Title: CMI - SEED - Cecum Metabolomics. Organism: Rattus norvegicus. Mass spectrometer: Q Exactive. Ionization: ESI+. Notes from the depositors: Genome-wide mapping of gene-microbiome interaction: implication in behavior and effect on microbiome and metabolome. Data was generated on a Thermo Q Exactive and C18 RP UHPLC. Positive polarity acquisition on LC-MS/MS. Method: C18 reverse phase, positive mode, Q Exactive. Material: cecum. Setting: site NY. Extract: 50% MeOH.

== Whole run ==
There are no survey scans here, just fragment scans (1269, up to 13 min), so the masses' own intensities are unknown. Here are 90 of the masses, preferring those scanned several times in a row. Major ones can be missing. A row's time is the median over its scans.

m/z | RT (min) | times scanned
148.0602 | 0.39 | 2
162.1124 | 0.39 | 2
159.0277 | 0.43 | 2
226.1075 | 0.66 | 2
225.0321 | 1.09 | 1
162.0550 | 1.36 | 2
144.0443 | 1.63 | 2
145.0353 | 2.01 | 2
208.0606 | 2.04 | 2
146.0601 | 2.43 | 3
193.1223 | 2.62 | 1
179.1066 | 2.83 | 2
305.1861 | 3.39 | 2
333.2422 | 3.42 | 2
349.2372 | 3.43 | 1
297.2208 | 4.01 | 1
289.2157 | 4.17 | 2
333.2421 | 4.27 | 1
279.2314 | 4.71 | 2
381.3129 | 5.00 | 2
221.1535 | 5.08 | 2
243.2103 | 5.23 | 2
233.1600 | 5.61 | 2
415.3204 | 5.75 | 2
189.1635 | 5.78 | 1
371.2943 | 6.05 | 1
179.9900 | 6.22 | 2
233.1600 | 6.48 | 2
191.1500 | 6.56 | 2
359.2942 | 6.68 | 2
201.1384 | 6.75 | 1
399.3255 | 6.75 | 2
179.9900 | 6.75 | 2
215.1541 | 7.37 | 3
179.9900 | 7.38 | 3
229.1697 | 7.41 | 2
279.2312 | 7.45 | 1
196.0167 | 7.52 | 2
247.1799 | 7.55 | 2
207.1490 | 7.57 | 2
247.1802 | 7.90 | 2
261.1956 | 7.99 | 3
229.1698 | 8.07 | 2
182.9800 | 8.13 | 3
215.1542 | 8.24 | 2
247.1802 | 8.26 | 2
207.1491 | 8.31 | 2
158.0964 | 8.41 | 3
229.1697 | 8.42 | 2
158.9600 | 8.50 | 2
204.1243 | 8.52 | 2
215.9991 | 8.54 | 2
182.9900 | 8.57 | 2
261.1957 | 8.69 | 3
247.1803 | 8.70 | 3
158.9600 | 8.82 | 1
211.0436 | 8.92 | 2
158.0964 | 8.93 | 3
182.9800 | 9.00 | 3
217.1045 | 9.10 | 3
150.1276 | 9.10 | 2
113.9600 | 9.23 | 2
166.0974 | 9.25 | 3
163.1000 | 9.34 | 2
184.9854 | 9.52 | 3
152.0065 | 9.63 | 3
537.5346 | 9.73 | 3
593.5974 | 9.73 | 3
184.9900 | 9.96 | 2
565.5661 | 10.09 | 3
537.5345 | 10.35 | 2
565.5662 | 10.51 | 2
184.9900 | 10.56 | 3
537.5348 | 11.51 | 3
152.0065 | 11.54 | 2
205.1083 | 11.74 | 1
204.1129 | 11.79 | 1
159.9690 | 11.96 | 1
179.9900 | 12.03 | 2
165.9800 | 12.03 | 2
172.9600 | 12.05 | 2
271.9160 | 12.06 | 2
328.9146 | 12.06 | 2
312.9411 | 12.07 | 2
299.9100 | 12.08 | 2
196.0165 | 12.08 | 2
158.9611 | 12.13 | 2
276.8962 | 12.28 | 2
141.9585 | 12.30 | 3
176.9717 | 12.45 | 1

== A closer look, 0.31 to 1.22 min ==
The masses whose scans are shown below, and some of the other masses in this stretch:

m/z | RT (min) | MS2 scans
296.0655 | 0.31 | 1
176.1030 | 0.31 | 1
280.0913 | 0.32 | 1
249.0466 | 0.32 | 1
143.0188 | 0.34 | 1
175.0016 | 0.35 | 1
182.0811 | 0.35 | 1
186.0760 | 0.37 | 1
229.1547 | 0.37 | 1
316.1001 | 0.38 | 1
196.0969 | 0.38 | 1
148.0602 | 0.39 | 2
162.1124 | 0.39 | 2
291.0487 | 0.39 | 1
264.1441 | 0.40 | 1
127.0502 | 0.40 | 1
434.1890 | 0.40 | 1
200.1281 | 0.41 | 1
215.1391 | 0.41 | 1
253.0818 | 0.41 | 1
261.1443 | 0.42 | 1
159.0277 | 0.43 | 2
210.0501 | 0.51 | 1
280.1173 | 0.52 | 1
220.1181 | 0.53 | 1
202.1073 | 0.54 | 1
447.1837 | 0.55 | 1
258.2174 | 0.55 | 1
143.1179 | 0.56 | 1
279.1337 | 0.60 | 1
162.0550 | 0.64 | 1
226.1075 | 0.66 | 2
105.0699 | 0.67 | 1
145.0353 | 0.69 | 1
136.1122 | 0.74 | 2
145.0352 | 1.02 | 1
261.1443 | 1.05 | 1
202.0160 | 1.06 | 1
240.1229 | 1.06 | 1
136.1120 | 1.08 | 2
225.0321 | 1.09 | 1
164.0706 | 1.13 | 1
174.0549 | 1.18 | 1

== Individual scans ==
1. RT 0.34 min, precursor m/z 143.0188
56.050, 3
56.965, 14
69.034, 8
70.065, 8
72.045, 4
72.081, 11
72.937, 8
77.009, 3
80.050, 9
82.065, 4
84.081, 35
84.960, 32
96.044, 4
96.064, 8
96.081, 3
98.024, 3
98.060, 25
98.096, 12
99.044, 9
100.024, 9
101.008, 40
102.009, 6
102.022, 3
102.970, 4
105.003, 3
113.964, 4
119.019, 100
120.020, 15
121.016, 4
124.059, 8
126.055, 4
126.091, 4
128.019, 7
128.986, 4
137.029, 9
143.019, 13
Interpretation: Mass differences fit C2H2O to 101.008. No formula scored well. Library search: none.

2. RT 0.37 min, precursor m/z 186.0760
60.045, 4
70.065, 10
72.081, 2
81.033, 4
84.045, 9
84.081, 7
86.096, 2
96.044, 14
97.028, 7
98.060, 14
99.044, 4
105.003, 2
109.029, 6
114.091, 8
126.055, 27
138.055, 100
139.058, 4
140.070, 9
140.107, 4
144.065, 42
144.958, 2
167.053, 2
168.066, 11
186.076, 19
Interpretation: Ion formula C8H12NO4+; adduct and structure open. Likely class: Organooxygen compounds.
Peaks: 186.076: C8H12NO4+ (precursor); 168.066: C8H10NO3+ (H2O lost); 144.065: C6H10NO3+ (C2H2O lost); 140.070: C7H10NO2+ (CH2O2 lost); 138.055: C7H8NO2+ (CH4O2 lost); 126.055: C6H8NO2+ (C2H4O2 lost); 114.091: C6H12NO+ (C2O3 lost); 109.029: C6H5O2+ (C2H7NO2 lost); 99.044: C5H7O2+ (C3H5NO2 lost); 98.060: C5H8NO+ (C3H4O3 lost); 97.028: C5H5O2+ (C3H7NO2 lost); 96.044: C5H6NO+ (C3H6O3 lost); 84.081: C5H10N+; 84.045: C4H6NO+; 70.065: C4H8N+

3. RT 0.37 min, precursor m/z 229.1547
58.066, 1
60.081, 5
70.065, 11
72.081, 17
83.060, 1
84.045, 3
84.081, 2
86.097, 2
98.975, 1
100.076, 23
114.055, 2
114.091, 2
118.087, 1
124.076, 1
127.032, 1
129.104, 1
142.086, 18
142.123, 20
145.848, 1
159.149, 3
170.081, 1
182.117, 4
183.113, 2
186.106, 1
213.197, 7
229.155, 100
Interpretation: Ion formula C11H21N2O3+; adduct and structure open. Likely class: Carboxylic acids and derivatives.
Peaks: 229.155: C11H21N2O3+ (precursor); 183.113: C9H15N2O2+ (C2H6O lost); 182.117: C10H16NO2+ (CH5NO lost); 159.149: C8H19N2O+ (C3H2O2 lost); 142.123: C8H16NO+ (C3H5NO2 lost); 142.086: C7H12NO2+ (C4H9NO lost); 118.087: C5H12NO2+; 114.091: C6H12NO+; 114.055: C5H8NO2+; 100.076: C5H10NO+; 86.097: C5H12N+; 84.081: C5H10N+; 84.045: C4H6NO+; 83.060: C4H7N2+; 72.081: C4H10N+; 70.065: C4H8N+; 60.081: C3H10N+; 58.066: C3H8N+

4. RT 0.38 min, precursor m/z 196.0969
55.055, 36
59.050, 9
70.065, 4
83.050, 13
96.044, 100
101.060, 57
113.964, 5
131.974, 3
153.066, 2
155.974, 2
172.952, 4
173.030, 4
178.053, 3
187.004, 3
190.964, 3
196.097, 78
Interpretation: Ion formula C10H14NO3+; adduct and structure open.
Peaks: 196.097: C10H14NO3+ (precursor); 101.060: C5H9O2+ (C5H5NO lost); 96.044: C5H6NO+; 83.050: C5H7O+; 59.050: C3H7O+; 55.055: C4H7+
Chance of each structure for C10H13NO3 [M+H]+: 14% 5-(4-oxo-1-pyridinyl)pentanoic acid, O=C(O)CCCCn1ccc(=O)cc1; 3% O=C([O-])CCCC[n+]1cccc(O)c1 (in silico); 83% other

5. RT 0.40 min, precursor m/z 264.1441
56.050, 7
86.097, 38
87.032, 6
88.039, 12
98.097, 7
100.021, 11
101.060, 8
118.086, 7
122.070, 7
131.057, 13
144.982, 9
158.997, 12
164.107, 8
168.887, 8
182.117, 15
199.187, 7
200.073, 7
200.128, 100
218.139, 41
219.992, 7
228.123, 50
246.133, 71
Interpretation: Likely formula C11H21NO6 ([M+H]+, ion C11H22NO6+). Likely class: Carboxylic acids and derivatives.
Peaks: 246.133: C11H20NO5+ (H2O lost); 228.123: C11H18NO4+ (2 H2O lost); 218.139: C10H20NO4+ (CH2O2 lost); 200.128: C10H18NO3+ (CH2O2 + H2O lost); 182.117: C10H16NO2+; 164.107: C10H14NO+; 118.086: C5H12NO2+; 101.060: C5H9O2+; 98.097: C6H12N+; 88.039: C3H6NO2+; 86.097: C5H12N+; 56.050: C3H6N+
Chance of each structure for C11H21NO6 [M+H]+: 19% CC(C)CC(NCC(=O)C(O)C(O)CO)C(=O)O; 6% CC(C)CC(NCC1(O)OCC(O)C1O)C(=O)O (in silico); 75% other

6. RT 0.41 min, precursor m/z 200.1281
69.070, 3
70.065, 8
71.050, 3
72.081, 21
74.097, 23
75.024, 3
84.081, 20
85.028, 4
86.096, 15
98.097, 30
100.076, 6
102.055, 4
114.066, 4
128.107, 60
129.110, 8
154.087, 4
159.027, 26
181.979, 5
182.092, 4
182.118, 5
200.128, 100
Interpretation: Ion formula C10H18NO3+; adduct and structure open.
Peaks: 200.128: C10H18NO3+ (precursor); 182.118: C10H16NO2+ (H2O lost); 154.087: C8H12NO2+ (C2H6O lost); 128.107: C7H14NO+ (C3H4O2 lost); 102.055: C4H8NO2+ (C6H10O lost); 100.076: C5H10NO+; 98.097: C6H12N+; 86.096: C5H12N+; 85.028: C4H5O2+; 84.081: C5H10N+; 74.097: C4H12N+; 72.081: C4H10N+; 71.050: C4H7O+; 70.065: C4H8N+; 69.070: C5H9+

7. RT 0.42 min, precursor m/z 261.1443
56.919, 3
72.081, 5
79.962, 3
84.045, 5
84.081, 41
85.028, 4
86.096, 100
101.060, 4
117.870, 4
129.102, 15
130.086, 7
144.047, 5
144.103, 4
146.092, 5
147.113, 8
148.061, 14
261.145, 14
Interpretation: C11H20N2O5, [M+H]+: Leu-Glu or an isomer (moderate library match). CC(C)CC(N)C(=O)NC(CCC(=O)O)C(=O)O. Compound class: Organic acids and derivatives / Carboxylic acids and derivatives.
Peaks: 261.145: C11H21N2O5+ (precursor); 148.061: C5H10NO4+; 147.113: C6H15N2O2+; 130.086: C6H12NO2+; 129.102: C6H13N2O+; 86.096: C5H12N+; 85.028: C4H5O2+; 84.081: C5H10N+; 84.045: C4H6NO+; 72.081: C4H10N+

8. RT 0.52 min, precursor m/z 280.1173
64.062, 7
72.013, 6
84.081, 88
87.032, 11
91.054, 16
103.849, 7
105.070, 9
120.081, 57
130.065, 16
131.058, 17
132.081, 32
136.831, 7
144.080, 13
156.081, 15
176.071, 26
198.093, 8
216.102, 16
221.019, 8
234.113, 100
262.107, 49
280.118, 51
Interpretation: Ion formula C14H18NO5+; adduct and structure open.
Peaks: 280.118: C14H18NO5+ (precursor); 262.107: C14H16NO4+ (H2O lost); 234.113: C13H16NO3+ (CH2O2 lost); 216.102: C13H14NO2+ (CH2O2 + H2O lost); 176.071: C10H10NO2+; 156.081: C11H10N+; 144.080: C10H10N+; 132.081: C9H10N+; 130.065: C9H8N+; 120.081: C8H10N+; 105.070: C8H9+; 91.054: C7H7+; 84.081: C5H10N+

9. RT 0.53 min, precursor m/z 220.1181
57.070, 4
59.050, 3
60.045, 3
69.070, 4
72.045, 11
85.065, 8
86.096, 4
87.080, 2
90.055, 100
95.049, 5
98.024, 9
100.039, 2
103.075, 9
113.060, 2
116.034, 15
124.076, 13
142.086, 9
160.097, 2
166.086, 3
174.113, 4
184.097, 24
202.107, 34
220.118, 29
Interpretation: Level 2: pantothenic acid | C9H17NO5 | [M+H]+ | CC(C)(CO)C(O)C(=O)NCCC(=O)O. Belongs to Organic oxygen compounds > Organooxygen compounds.
Peaks: 220.118: C9H18NO5+ (precursor); 202.107: C9H16NO4+ (H2O lost); 184.097: C9H14NO3+ (2 H2O lost); 174.113: C8H16NO3+ (CH2O2 lost); 166.086: C9H12NO2+ (3 H2O lost); 160.097: C7H14NO3+ (piece *CNC(=O)C(O)C(C)(C)CO); 142.086: C7H12NO2+ (C2H6O3 lost); 124.076: C7H10NO+; 116.034: C4H6NO3+ (piece *C(=O)NCCC(=O)O); 113.060: C6H9O2+; 103.075: C5H11O2+ (piece *C(O)C(C)(C)CO); 100.039: C4H6NO2+; 98.024: C4H4NO2+; 95.049: C6H7O+; 90.055: C3H8NO2+; 87.080: C5H11O+; 86.096: C5H12N+; 85.065: C5H9O+; 72.045: C3H6NO+; 69.070: C5H9+; 59.050: C3H7O+; 57.070: C4H9+

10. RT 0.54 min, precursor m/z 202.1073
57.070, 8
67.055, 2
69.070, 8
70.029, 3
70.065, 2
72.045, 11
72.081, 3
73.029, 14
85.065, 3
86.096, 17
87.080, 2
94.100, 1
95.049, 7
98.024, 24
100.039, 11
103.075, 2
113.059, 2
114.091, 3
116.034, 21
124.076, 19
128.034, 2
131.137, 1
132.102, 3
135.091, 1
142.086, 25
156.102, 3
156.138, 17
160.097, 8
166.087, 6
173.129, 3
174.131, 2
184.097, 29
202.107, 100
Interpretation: Elutes with scan 9, and the two masses fit one molecule, C9H17NO5, as [M+H]+ there and [M+H-H2O]+ here. So this ion is probably C9H16NO4+.
Peaks: 202.107: C9H16NO4+ (precursor); 184.097: C9H14NO3+ (H2O lost); 166.087: C9H12NO2+ (2 H2O lost); 160.097: C7H14NO3+ (C2H2O lost); 156.102: C8H14NO2+ (CH2O2 lost); 142.086: C7H12NO2+ (C2H4O2 lost); 132.102: C6H14NO2+ (C3H2O2 lost); 128.034: C5H6NO3+ (C4H10O lost); 124.076: C7H10NO+ (C2H6O3 lost); 116.034: C4H6NO3+ (C5H10O lost); 114.091: C6H12NO+ (C3H4O3 lost); 113.059: C6H9O2+ (C3H7NO2 lost); 103.075: C5H11O2+ (C4H5NO2 lost); 100.039: C4H6NO2+; 98.024: C4H4NO2+; 95.049: C6H7O+; 87.080: C5H11O+; 86.096: C5H12N+; 85.065: C5H9O+; 73.029: C3H5O2+; 72.081: C4H10N+; 72.045: C3H6NO+; 70.065: C4H8N+; 70.029: C3H4NO+; 69.070: C5H9+; 67.055: C5H7+; 57.070: C4H9+

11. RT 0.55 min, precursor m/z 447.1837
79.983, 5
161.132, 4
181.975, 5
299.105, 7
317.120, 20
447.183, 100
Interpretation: Best ion formula, uncertain: C18H32NaO11+.
Peaks: 447.183: C18H32NaO11+ (precursor); 317.120: C12H22NaO8+; 161.132: C12H17+
Chance of each structure for C18H32O11 [M+Na]+: 6% CCC(O)COC1OC(COC(=O)C(O)(CC)C(C)O)C(OC(C)=O)C(O)C1O (in silico); 5% OCC1CC(O)CC(OC2COC(COC3OC(CO)C(O)CC3O)C(O)C2)O1; 89% other

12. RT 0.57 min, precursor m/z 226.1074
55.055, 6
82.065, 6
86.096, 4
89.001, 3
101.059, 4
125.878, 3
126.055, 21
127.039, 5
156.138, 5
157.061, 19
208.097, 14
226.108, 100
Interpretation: Ion formula C11H16NO4+; adduct and structure open.
Peaks: 226.108: C11H16NO4+ (precursor); 208.097: C11H14NO3+ (H2O lost); 127.039: C6H7O3+ (C5H9NO lost); 126.055: C6H8NO2+; 101.059: C5H9O2+; 86.096: C5H12N+; 82.065: C5H8N+; 55.055: C4H7+

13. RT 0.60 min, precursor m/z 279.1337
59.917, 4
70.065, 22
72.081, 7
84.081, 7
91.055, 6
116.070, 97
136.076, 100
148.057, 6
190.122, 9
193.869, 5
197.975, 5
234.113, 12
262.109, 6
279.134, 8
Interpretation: Putatively tyrosyl-proline (C14H18N2O4, [M+H]+): c1cc(O)ccc1CC(N)C(=O)N1CCCC1C(=O)O. Class: Carboxylic acids and derivatives.
Peaks: 279.134: C14H19N2O4+ (precursor); 234.113: C13H16NO3+ (CH3NO lost); 136.076: C8H10NO+ tyrosine immonium; 116.070: C5H10NO2+ (piece *N1CCCC1C(=O)O); 91.055: C7H7+ benzyl/tropylium; 84.081: C5H10N+; 72.081: C4H10N+; 70.065: C4H8N+ pyrrolinium (proline/pyrrolidine immonium)

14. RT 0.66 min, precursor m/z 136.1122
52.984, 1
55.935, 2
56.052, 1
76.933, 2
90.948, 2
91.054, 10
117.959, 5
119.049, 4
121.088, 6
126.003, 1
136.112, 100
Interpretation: Ion formula C9H14N+; adduct and structure open.
Peaks: 136.112: C9H14N+ (precursor); 121.088: C8H11N+•; 91.054: C7H7+ (C2H7N lost)

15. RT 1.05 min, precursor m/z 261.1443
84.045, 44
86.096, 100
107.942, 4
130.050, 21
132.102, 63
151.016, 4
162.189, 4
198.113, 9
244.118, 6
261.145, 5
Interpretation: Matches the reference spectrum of gamma-Glutamylleucine. Formula C11H20N2O5, ion [M+H]+, structure CC(C)CC(N=C(O)CCC(N)C(=O)O)C(=O)O. Regioisomers cannot be ruled out by MS2. (Organic acids and derivatives > Carboxylic acids and derivatives).
Peaks: 261.145: C11H21N2O5+ (precursor); 244.118: C11H18NO5+ (NH3 lost); 198.113: C10H16NO3+ (CH5NO2 lost); 132.102: C6H14NO2+; 130.050: C5H8NO3+; 86.096: C5H12N+; 84.045: C4H6NO+

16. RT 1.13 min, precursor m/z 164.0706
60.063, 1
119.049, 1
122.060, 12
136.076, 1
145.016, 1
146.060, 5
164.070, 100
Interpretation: Likely formula C9H9NO2 ([M+H]+, ion C9H10NO2+).
Peaks: 164.070: C9H10NO2+ (precursor); 146.060: C9H8NO+ (H2O lost); 136.076: C8H10NO+ (CO lost); 122.060: C7H8NO+ (C2H2O lost); 119.049: C8H7O+ (CH3NO lost)
Chance of each structure for C9H9NO2 [M+H]+: 8% 7-Hydroxy-3,4-dihydrocarbostyril, O=C1CCc2ccc(O)cc2N1; 3% O=C1CCc2cc(O)ccc2N1; 3% O=C1CCc2cccc(O)c2N1; 86% other

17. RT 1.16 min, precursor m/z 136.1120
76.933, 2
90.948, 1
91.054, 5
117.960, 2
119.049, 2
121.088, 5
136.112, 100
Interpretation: Ion formula C9H14N+; adduct and structure open.
Peaks: 136.112: C9H14N+ (precursor); 121.088: C8H11N+•; 91.054: C7H7+ (C2H7N lost)

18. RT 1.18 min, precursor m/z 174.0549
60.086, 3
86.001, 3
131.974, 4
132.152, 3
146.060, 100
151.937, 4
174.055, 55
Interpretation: Ion formula C10H8NO2+; adduct and structure open.
Peaks: 174.055: C10H8NO2+ (precursor); 146.060: C9H8NO+ (CO lost)
Chance of each structure: 26% (2-oxo-2,3-dihydro-1H-indol-3-yl)acetic acid, O=C(O)CC1C(O)=Nc2ccccc21 as [M+H-H2O]+; 4% N-Phenylmaleimide, O=C1C=CC(=O)N1c1ccccc1 as [M+H]+; 70% other

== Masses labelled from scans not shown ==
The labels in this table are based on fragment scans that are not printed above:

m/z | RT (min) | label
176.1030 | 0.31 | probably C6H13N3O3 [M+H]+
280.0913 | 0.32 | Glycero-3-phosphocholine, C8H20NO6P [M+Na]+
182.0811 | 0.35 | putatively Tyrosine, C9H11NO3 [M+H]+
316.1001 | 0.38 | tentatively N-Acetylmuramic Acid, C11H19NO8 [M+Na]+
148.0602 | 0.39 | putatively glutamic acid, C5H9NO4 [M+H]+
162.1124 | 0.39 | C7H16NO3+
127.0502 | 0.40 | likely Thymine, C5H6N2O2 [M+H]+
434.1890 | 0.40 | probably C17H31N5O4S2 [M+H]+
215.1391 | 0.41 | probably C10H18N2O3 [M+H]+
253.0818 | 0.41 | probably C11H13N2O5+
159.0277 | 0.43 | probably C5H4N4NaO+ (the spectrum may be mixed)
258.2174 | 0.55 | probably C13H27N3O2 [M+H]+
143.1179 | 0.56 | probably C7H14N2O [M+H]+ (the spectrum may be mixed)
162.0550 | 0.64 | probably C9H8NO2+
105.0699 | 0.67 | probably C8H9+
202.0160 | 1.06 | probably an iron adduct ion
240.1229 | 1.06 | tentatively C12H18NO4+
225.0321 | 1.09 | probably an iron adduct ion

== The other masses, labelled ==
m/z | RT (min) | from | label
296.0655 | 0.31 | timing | probably [M+K]+ of the molecule that gives 280.0913 (Glycero-3-phosphocholine)
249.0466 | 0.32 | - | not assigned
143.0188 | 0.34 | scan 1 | not assigned
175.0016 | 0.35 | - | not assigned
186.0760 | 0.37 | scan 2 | C8H12NO4+
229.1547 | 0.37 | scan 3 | C11H21N2O3+
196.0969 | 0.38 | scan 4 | C10H14NO3+
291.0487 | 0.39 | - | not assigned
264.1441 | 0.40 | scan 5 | probably C11H21NO6 [M+H]+
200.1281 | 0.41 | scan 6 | C10H18NO3+
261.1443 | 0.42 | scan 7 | tentatively Leu-Glu or an isomer, C11H20N2O5 [M+H]+
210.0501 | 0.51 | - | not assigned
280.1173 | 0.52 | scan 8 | C14H18NO5+
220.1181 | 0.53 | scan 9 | putatively pantothenic acid, C9H17NO5 [M+H]+
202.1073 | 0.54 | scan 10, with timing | probably [M+H-H2O]+ of the molecule that gives 220.1181 (putatively pantothenic acid)
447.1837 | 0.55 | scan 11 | tentatively C18H32NaO11+
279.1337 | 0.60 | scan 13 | putatively tyrosyl-proline, C14H18N2O4 [M+H]+
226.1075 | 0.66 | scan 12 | C11H16NO4+
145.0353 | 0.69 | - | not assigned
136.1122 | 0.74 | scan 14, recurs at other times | C9H14N+ (perhaps background, or a peak's tail)
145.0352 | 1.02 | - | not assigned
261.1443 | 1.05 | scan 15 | putatively gamma-Glutamylleucine or an isomer, C11H20N2O5 [M+H]+
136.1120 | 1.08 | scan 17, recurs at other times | C9H14N+ (perhaps background, or a peak's tail)
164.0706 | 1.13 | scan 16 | probably C9H9NO2 [M+H]+
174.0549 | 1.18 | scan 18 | C10H8NO2+

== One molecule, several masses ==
- At 0.32 min, 2 masses probably come from one molecule, Glycero-3-phosphocholine (C8H20NO6P): 280.0913 [M+Na]+ and 296.0655 [M+K]+.
- At 0.53 min, 2 masses probably come from one molecule, putatively pantothenic acid (C9H17NO5): 220.1181 [M+H]+ and 202.1073 [M+H-H2O]+.